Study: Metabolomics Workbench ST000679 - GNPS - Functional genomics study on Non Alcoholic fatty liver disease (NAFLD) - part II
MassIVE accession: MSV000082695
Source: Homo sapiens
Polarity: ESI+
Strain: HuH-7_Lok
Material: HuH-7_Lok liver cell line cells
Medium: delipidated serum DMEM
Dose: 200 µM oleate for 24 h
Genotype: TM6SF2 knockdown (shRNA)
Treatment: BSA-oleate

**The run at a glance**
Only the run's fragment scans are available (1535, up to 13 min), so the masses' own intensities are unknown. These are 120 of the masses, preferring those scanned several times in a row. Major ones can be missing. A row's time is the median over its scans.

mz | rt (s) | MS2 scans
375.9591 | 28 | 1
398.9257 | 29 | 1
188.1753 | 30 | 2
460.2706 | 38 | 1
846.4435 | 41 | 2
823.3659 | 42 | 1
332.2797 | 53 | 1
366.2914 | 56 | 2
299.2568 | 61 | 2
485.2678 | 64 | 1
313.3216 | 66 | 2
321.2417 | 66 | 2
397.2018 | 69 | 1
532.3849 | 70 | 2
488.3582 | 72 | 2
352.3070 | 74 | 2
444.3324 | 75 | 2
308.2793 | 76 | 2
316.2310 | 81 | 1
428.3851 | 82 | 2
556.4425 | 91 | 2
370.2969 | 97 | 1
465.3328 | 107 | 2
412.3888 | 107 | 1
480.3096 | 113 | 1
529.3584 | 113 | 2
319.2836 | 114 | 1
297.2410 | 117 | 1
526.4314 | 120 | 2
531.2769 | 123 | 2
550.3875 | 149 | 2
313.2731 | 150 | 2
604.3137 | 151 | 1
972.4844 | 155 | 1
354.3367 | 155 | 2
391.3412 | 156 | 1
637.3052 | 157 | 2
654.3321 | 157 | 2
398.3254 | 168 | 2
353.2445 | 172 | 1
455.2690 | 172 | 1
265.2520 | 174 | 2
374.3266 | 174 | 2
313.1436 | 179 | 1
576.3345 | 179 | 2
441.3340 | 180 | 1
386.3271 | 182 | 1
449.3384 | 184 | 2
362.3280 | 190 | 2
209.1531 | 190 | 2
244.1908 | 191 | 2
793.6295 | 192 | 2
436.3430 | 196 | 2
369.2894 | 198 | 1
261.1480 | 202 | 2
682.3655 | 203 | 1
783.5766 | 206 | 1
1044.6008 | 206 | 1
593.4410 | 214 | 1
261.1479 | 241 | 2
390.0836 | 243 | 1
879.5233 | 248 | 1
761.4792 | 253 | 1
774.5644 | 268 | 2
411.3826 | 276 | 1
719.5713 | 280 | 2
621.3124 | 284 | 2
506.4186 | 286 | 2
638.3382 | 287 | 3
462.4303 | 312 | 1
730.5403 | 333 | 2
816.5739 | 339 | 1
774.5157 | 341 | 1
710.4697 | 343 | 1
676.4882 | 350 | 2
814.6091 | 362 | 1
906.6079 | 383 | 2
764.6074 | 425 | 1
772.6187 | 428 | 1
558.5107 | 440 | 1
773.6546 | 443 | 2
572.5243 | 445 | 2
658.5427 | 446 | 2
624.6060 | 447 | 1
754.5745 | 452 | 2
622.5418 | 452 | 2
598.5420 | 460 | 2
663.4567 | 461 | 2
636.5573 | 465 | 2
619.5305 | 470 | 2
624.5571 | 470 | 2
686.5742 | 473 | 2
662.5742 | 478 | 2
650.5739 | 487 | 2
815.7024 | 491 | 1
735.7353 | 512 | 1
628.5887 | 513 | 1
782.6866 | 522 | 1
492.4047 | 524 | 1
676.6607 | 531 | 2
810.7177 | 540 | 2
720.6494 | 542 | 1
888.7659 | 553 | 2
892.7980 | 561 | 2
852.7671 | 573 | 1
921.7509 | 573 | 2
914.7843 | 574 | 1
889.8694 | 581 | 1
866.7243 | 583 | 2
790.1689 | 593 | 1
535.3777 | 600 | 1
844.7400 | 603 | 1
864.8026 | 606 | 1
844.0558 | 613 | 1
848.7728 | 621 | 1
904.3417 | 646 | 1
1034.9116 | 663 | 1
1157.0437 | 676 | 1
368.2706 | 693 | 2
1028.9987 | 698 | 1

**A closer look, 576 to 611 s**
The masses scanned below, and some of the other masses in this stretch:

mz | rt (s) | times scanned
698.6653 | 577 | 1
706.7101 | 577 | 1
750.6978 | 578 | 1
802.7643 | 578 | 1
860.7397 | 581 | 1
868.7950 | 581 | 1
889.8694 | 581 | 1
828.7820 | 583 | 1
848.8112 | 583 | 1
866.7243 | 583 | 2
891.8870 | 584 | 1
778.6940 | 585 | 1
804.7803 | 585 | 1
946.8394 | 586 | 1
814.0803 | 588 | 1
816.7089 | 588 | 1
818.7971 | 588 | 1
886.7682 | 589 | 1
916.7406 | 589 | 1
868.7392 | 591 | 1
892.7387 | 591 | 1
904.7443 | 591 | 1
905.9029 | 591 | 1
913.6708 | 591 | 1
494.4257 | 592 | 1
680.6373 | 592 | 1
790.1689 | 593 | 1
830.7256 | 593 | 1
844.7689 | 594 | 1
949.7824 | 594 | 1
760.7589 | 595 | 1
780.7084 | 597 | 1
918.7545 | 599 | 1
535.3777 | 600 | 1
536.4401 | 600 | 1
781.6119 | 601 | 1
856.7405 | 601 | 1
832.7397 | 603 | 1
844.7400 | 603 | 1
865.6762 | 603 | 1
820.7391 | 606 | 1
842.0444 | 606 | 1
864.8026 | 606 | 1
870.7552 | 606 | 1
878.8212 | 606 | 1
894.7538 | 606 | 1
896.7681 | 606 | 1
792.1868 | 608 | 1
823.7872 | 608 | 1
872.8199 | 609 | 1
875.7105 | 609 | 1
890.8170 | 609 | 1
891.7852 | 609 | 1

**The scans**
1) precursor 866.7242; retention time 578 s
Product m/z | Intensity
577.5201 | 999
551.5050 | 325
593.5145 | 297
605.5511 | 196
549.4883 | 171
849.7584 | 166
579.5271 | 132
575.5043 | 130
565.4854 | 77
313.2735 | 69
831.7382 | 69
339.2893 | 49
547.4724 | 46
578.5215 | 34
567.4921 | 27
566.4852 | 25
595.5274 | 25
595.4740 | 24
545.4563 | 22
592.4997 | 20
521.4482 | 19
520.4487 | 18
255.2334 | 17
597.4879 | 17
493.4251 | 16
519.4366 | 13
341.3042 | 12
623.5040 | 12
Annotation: Ion formula probably C55H96NO6+.
Fragment ions:
605.5511 C39H73O4+
593.5145 C37H69O5+
577.5201 C37H69O4+
575.5043 C37H67O4+
551.5050 C35H67O4+
549.4883 C35H65O4+
547.4724 C35H63O4+
339.2893 C21H39O3+
313.2735 C19H37O3+

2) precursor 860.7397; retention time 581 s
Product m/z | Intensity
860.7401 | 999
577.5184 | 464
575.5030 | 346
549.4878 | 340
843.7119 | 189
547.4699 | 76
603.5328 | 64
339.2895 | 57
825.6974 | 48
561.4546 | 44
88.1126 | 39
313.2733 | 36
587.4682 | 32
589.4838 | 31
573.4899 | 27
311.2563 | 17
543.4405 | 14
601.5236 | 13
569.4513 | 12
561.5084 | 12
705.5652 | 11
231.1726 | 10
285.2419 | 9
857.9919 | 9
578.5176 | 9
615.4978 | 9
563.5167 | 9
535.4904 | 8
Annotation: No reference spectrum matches. No formula scored well. Mass differences fit NH3 to 843.7119, H2O + NH3 to 825.6974. By mass alone: 88.1126 C5H14N+.

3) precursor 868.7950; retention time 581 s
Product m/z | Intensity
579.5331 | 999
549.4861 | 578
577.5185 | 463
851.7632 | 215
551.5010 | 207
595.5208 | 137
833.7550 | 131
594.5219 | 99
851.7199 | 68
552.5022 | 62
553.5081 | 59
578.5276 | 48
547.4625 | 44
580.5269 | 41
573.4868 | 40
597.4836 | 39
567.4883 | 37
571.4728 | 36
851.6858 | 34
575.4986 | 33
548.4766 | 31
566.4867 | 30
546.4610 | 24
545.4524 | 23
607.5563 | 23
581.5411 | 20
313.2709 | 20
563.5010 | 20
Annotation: Ion formula probably C53H106NO7+.

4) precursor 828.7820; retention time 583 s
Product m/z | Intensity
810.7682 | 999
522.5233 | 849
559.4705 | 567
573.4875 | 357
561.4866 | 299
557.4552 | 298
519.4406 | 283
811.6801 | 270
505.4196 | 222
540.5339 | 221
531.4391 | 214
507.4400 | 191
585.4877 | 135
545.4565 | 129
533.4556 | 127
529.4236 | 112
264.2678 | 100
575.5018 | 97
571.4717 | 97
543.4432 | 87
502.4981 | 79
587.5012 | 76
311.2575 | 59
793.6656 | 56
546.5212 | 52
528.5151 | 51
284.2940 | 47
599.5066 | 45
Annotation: Likely formula C54H101NO4 ([M+H]+, ion C54H102NO4+). (p = 0.74).
Possible structures for C54H101NO4 [M+H]+ (probability):
CCCCCCCCC=CCCCCCCCC(=O)NC(COC(=O)CCCCCCCC=CCCCCCCCC)C(O)C=CCCCCCCCCCCCCC (0.10)
something else (0.90)
Fragment ions:
810.7682 C54H100NO3+ (H2O lost)
587.5012 C38H67O4+
575.5018 C37H67O4+
573.4875 C37H65O4+
561.4866 C36H65O4+
559.4705 C36H63O4+
546.5212 C36H68NO2+
545.4565 C35H61O4+
540.5339 C34H70NO3+
533.4556 C34H61O4+
531.4391 C34H59O4+
528.5151 C36H66NO+
522.5233 C34H68NO2+
519.4406 C33H59O4+
507.4400 C32H59O4+
502.4981 C34H64NO+
311.2575 C19H35O3+
284.2940 C18H38NO+
264.2678 C18H34N+

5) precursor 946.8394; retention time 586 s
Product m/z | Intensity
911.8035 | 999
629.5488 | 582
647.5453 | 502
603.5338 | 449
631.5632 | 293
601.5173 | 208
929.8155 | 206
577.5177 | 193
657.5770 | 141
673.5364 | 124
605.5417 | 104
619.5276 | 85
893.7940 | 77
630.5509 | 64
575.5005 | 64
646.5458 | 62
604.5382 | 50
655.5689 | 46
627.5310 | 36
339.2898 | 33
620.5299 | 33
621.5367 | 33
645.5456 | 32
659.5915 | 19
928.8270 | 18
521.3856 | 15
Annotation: Ion formula probably C59H112NO7+. (p = 0.81). Class: Glycerolipids.
Fragment ions:
929.8155 C59H109O7+ (NH3 lost)
911.8035 C59H107O6+ (H2O + NH3 lost)
893.7940 C59H105O5+ (2 H2O + NH3 lost)
657.5770 C43H77O4+
647.5453 C40H73NO5+•
631.5632 C41H75O4+
629.5488 C41H73O4+
619.5276 C39H71O5+
603.5338 C39H71O4+
601.5173 C39H69O4+
577.5177 C37H69O4+
575.5005 C37H67O4+

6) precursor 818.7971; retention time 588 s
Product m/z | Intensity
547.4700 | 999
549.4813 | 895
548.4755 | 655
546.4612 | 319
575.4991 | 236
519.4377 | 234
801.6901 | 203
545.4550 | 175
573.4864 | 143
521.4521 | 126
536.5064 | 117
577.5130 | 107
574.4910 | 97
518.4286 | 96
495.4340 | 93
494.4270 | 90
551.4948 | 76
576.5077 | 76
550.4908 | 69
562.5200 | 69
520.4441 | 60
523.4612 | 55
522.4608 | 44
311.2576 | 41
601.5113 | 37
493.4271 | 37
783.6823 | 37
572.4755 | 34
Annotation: Ion formula probably C53H104NO4+. Much of the strong signal is not assigned to this ion.

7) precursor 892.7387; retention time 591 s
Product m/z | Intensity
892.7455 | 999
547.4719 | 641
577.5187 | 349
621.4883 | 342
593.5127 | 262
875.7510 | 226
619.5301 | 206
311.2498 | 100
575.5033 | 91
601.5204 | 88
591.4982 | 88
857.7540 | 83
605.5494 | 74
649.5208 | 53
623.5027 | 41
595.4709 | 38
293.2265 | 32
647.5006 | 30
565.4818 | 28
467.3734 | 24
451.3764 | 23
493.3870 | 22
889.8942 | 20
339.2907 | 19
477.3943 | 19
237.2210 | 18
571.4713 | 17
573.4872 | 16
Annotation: [M+NH4]+ of TG 54:8, C57H94O6 (rule-based lipid annotation).
Fragment ions:
892.7455 C57H98NO6+ precursor
649.5208 C43H69O4+
647.5006 C43H67O4+
623.5027 C41H67O4+
621.4883 C41H65O4+
619.5301 C39H71O5+
605.5494 C39H73O4+
601.5204 C39H69O4+
595.4709 C39H63O4+
593.5127 C37H69O5+
591.4982 C37H67O5+
577.5187 C37H69O4+
575.5033 C37H67O4+
565.4818 C35H65O5+
547.4719 C35H63O4+
293.2265 C22H29+

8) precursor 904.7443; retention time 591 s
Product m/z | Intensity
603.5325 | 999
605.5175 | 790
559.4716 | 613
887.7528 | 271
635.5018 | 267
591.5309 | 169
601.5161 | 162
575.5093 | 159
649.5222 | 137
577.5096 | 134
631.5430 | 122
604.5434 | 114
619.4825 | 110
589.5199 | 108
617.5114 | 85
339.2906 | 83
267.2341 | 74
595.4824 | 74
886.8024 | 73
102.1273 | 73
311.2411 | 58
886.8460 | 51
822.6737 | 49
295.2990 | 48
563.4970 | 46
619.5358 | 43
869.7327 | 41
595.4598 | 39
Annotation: Ion formula probably C58H98NO6+. (p = 0.86).
Fragment ions:
822.6737 C56H88NO3+
649.5222 C43H69O4+
635.5018 C42H67O4+
631.5430 C44H71O2+
619.4825 C37H65NO6+•
617.5114 C39H69O5+
605.5175 C41H67NO2+•
604.5434 C42H70NO+
603.5325 C39H71O4+
601.5161 C39H69O4+
591.5309 C38H71O4+
589.5199 C38H69O4+
559.4716 C36H63O4+
339.2906 C21H39O3+
295.2990 C20H39O+

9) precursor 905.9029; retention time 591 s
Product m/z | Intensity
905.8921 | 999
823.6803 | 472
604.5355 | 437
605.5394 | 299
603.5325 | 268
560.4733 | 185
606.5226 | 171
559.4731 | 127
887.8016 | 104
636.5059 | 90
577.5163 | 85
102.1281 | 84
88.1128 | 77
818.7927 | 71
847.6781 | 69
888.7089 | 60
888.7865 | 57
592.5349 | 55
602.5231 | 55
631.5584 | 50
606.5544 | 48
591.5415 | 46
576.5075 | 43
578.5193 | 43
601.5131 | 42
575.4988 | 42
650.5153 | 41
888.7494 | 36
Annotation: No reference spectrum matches. No formula scored well. By mass alone: 102.1281 C6H16N+, 88.1128 C5H14N+.

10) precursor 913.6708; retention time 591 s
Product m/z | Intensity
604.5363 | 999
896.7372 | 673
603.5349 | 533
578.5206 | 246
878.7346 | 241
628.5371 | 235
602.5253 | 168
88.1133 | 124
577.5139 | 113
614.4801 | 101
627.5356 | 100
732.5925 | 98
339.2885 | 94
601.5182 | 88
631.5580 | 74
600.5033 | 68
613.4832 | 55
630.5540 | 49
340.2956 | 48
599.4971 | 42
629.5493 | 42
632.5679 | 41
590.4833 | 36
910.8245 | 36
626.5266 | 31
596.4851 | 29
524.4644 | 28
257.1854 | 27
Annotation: Comes out with scan 7, and together they fit one molecule, C57H94O6, as [M+NH4]+ there and [M+K]+ here. That would make the ion C57H94KO6+.
Fragment ions:
631.5580 C43H76K+
629.5493 C41H73O4+
628.5371 C43H73K+•
627.5356 C41H71O4+
614.4801 C41H67KO+•
604.5363 C41H73K+•
603.5349 C39H71O4+
602.5253 C39H70O4+•
601.5182 C39H69O4+
599.4971 C41H68K+
578.5206 C39H71K+•
577.5139 C39H70K+
339.2885 C21H39O3+

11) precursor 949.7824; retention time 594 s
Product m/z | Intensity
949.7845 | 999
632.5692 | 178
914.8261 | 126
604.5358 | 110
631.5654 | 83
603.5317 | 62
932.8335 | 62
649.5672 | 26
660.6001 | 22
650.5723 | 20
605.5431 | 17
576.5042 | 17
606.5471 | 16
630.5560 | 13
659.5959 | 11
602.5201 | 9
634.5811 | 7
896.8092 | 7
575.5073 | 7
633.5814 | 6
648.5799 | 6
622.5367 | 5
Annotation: Ion formula probably C59H106NaO7+.

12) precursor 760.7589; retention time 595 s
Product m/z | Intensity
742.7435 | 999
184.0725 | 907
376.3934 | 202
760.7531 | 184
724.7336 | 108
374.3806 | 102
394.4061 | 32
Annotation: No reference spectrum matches. No formula scored well. Mass differences fit H2O to 742.7435, 2 H2O to 724.7336.

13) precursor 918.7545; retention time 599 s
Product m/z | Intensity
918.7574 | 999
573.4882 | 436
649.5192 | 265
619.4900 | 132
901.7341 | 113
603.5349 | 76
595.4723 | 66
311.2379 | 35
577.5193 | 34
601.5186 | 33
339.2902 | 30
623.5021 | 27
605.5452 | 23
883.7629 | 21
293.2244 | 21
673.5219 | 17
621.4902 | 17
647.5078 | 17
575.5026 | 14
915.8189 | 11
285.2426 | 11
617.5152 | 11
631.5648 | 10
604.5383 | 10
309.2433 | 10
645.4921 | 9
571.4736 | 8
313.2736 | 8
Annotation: Likely formula C59H96O6 ([M+NH4]+, ion C59H100NO6+). (p = 0.96). Class: Glycerolipids.
Fragment ions:
918.7574 C59H100NO6+ precursor
649.5192 C43H69O4+
623.5021 C41H67O4+
619.4900 C38H67O6+
603.5349 C39H71O4+
601.5186 C39H69O4+
595.4723 C39H63O4+
577.5193 C37H69O4+
573.4882 C37H65O4+
339.2902 C21H39O3+
311.2379 C22H31O+
293.2244 C22H29+

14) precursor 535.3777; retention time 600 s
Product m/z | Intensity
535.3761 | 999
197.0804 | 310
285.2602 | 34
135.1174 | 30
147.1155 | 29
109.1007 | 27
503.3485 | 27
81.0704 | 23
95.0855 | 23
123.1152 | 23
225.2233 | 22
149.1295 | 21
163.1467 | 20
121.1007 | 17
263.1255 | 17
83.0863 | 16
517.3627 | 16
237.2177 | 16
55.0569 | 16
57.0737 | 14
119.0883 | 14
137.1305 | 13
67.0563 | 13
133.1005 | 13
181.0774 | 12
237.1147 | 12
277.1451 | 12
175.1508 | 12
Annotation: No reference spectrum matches. No formula scored well. By mass alone: 135.1174 C10H15+, 121.1007 C9H13+, 109.1007 C8H13+, 95.0855 C7H11+, 83.0863 C6H11+, 81.0704 C6H9+.

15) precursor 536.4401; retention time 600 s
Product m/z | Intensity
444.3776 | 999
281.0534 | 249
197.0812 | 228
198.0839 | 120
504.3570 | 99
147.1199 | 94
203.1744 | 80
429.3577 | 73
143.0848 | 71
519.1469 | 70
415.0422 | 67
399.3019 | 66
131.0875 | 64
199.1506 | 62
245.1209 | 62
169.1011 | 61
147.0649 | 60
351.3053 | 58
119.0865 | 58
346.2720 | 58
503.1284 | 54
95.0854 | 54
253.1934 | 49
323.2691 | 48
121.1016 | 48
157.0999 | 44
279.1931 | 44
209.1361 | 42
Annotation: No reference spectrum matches. No formula scored well. By mass alone: 169.1011 C13H13+, 143.0848 C11H11+, 95.0854 C7H11+.

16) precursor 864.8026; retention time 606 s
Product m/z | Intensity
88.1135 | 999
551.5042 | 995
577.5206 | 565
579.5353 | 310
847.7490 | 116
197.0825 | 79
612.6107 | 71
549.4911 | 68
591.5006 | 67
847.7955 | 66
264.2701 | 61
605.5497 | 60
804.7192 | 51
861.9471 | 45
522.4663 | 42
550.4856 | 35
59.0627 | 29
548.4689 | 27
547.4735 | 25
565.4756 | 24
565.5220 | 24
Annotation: Composition C54H106NO6+; not identified further. (p = 0.98). Class: Glycerolipids.
Fragment ions:
605.5497 C39H73O4+
579.5353 C37H71O4+
577.5206 C37H69O4+
551.5042 C35H67O4+

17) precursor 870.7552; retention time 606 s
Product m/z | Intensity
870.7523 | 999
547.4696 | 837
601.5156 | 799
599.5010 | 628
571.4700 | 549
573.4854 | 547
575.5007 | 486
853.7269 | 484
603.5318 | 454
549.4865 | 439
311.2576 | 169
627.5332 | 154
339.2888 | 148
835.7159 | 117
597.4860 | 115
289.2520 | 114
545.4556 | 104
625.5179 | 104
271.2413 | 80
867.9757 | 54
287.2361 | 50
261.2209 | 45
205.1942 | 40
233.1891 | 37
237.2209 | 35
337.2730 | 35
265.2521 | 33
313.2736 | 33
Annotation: [M+NH4]+ of TG 52:5, C55H96O6 (rule-based lipid annotation).
Fragment ions:
870.7523 C55H100NO6+ precursor
853.7269 C55H97O6+ (NH3 lost)
835.7159 C55H95O5+ (H2O + NH3 lost)
627.5332 C41H71O4+
625.5179 C41H69O4+
603.5318 C39H71O4+
601.5156 C39H69O4+
599.5010 C39H67O4+
597.4860 C39H65O4+
575.5007 C37H67O4+
573.4854 C37H65O4+
571.4700 C37H63O4+
549.4865 C35H65O4+
547.4696 C35H63O4+
545.4556 C35H61O4+
339.2888 C21H39O3+
337.2730 C21H37O3+
311.2576 C19H35O3+
289.2520 C20H33O+
287.2361 C20H31O+
271.2413 C20H31+
261.2209 C18H29O+
237.2209 C16H29O+
233.1891 C16H25O+
205.1942 C15H25+

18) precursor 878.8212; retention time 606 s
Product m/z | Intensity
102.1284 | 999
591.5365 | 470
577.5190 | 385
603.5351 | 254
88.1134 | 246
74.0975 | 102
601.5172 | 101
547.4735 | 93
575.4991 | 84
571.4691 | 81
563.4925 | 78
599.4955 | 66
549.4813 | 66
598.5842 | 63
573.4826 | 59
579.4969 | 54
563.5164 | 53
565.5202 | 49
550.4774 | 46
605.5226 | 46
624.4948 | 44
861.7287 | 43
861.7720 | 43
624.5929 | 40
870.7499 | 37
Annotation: Composition C55H108NO6+; not identified further. (p = 0.94). Class: Glycerolipids.
Fragment ions:
624.5929 C39H78NO4+
591.5365 C38H71O4+
579.4969 C36H67O5+
577.5190 C37H69O4+
565.5202 C36H69O4+

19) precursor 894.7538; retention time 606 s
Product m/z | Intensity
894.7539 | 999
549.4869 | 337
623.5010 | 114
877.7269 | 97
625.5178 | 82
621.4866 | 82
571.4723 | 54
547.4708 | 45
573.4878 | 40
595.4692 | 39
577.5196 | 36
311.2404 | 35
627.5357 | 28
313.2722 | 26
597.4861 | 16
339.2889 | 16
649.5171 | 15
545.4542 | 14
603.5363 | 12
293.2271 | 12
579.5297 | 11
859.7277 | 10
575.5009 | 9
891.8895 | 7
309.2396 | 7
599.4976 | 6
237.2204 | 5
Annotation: triacylglycerol; TG 54:7; C57H96O6; [M+NH4]+.
Fragment ions:
894.7539 C57H100NO6+ precursor
877.7269 C57H97O6+ (NH3 lost)
649.5171 C43H69O4+
627.5357 C41H71O4+
625.5178 C41H69O4+
623.5010 C41H67O4+
621.4866 C41H65O4+
597.4861 C39H65O4+
595.4692 C39H63O4+
577.5196 C37H69O4+
573.4878 C37H65O4+
571.4723 C37H63O4+
549.4869 C35H65O4+
547.4708 C35H63O4+
545.4542 C35H61O4+
339.2889 C21H39O3+
313.2722 C19H37O3+

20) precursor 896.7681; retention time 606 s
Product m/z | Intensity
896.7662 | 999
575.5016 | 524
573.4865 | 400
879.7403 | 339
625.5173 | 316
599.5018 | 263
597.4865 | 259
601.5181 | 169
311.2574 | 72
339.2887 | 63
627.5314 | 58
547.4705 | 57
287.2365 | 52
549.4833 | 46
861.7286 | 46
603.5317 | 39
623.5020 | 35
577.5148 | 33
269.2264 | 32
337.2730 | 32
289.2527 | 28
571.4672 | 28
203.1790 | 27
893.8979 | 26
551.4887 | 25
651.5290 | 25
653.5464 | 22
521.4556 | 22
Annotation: Level 3: TG 54:6 | C57H98O6 | [M+NH4]+.
Fragment ions:
896.7662 C57H102NO6+ precursor
879.7403 C57H99O6+ (NH3 lost)
861.7286 C57H97O5+ (H2O + NH3 lost)
653.5464 C43H73O4+
627.5314 C41H71O4+
625.5173 C41H69O4+
623.5020 C41H67O4+
603.5317 C39H71O4+
601.5181 C39H69O4+
599.5018 C39H67O4+
597.4865 C39H65O4+
575.5016 C37H67O4+
573.4865 C37H65O4+
547.4705 C35H63O4+
521.4556 C33H61O4+
339.2887 C21H39O3+
337.2730 C21H37O3+
311.2574 C19H35O3+
289.2527 C20H33O+
287.2365 C20H31O+
269.2264 C20H29+
203.1790 C15H23+

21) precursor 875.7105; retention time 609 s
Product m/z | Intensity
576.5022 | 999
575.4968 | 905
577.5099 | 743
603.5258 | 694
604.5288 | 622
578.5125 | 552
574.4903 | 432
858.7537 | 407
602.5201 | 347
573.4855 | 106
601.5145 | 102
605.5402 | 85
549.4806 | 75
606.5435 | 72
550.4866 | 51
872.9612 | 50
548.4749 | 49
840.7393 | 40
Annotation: Comes out with scan 17, and the two masses fit one molecule, C55H96O6, as [M+NH4]+ there and [M+Na]+ here. That would make the ion C55H96NaO6+.

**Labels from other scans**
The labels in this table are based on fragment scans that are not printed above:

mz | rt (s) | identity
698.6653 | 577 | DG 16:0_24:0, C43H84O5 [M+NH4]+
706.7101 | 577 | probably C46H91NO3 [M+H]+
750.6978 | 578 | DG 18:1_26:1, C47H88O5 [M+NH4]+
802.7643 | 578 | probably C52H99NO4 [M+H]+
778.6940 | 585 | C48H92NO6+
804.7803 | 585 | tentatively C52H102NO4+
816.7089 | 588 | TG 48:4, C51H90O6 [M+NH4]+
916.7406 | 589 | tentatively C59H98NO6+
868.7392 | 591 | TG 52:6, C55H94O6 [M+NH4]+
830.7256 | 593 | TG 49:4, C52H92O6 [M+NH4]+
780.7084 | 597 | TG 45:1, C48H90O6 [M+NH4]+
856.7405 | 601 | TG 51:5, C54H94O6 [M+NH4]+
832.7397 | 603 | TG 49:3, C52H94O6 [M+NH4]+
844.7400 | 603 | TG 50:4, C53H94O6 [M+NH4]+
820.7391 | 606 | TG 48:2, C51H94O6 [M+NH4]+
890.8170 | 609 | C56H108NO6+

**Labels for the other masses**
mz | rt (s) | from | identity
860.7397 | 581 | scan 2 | unlabelled
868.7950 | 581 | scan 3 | tentatively C53H106NO7+
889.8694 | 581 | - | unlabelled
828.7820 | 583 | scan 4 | probably C54H101NO4 [M+H]+
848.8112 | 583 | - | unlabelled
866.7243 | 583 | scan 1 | tentatively C55H96NO6+
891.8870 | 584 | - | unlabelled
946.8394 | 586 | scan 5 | tentatively C59H112NO7+
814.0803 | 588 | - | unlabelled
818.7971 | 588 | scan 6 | tentatively C53H104NO4+ (the spectrum may be mixed)
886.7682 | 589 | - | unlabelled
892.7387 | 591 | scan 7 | TG 54:8, C57H94O6 [M+NH4]+
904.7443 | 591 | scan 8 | tentatively C58H98NO6+
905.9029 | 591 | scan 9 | unlabelled
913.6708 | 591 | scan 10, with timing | probably [M+K]+ of the molecule that gives 892.7387 (TG 54:8)
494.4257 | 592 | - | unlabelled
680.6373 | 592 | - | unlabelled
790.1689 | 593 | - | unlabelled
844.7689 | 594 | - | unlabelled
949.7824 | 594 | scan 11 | tentatively C59H106NaO7+
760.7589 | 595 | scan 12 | unlabelled
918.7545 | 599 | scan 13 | probably C59H96O6 [M+NH4]+
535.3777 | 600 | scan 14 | unlabelled
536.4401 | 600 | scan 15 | unlabelled
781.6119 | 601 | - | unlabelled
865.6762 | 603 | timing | probably [M+K]+ of the molecule that gives 844.7400 (TG 50:4)
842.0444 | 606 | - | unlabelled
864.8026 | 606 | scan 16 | C54H106NO6+
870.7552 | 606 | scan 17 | TG 52:5, C55H96O6 [M+NH4]+
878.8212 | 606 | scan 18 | C55H108NO6+
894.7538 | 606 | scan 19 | TG 54:7, C57H96O6 [M+NH4]+
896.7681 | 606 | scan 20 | TG 54:6, C57H98O6 [M+NH4]+
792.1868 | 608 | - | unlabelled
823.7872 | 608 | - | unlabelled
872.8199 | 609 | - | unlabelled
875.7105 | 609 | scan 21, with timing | probably [M+Na]+ of the molecule that gives 870.7552 (TG 52:5)
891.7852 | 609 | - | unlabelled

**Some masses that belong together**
- At 591 s, 2 masses probably come from one molecule, TG 54:8 (C57H94O6): 892.7387 [M+NH4]+ and 913.6708 [M+K]+.
- At 603 s, 2 masses probably come from one molecule, TG 50:4 (C53H94O6): 844.7400 [M+NH4]+ and 865.6762 [M+K]+.
- At 606 s, 2 masses probably come from one molecule, TG 52:5 (C55H96O6): 870.7552 [M+NH4]+ and 875.7105 [M+Na]+.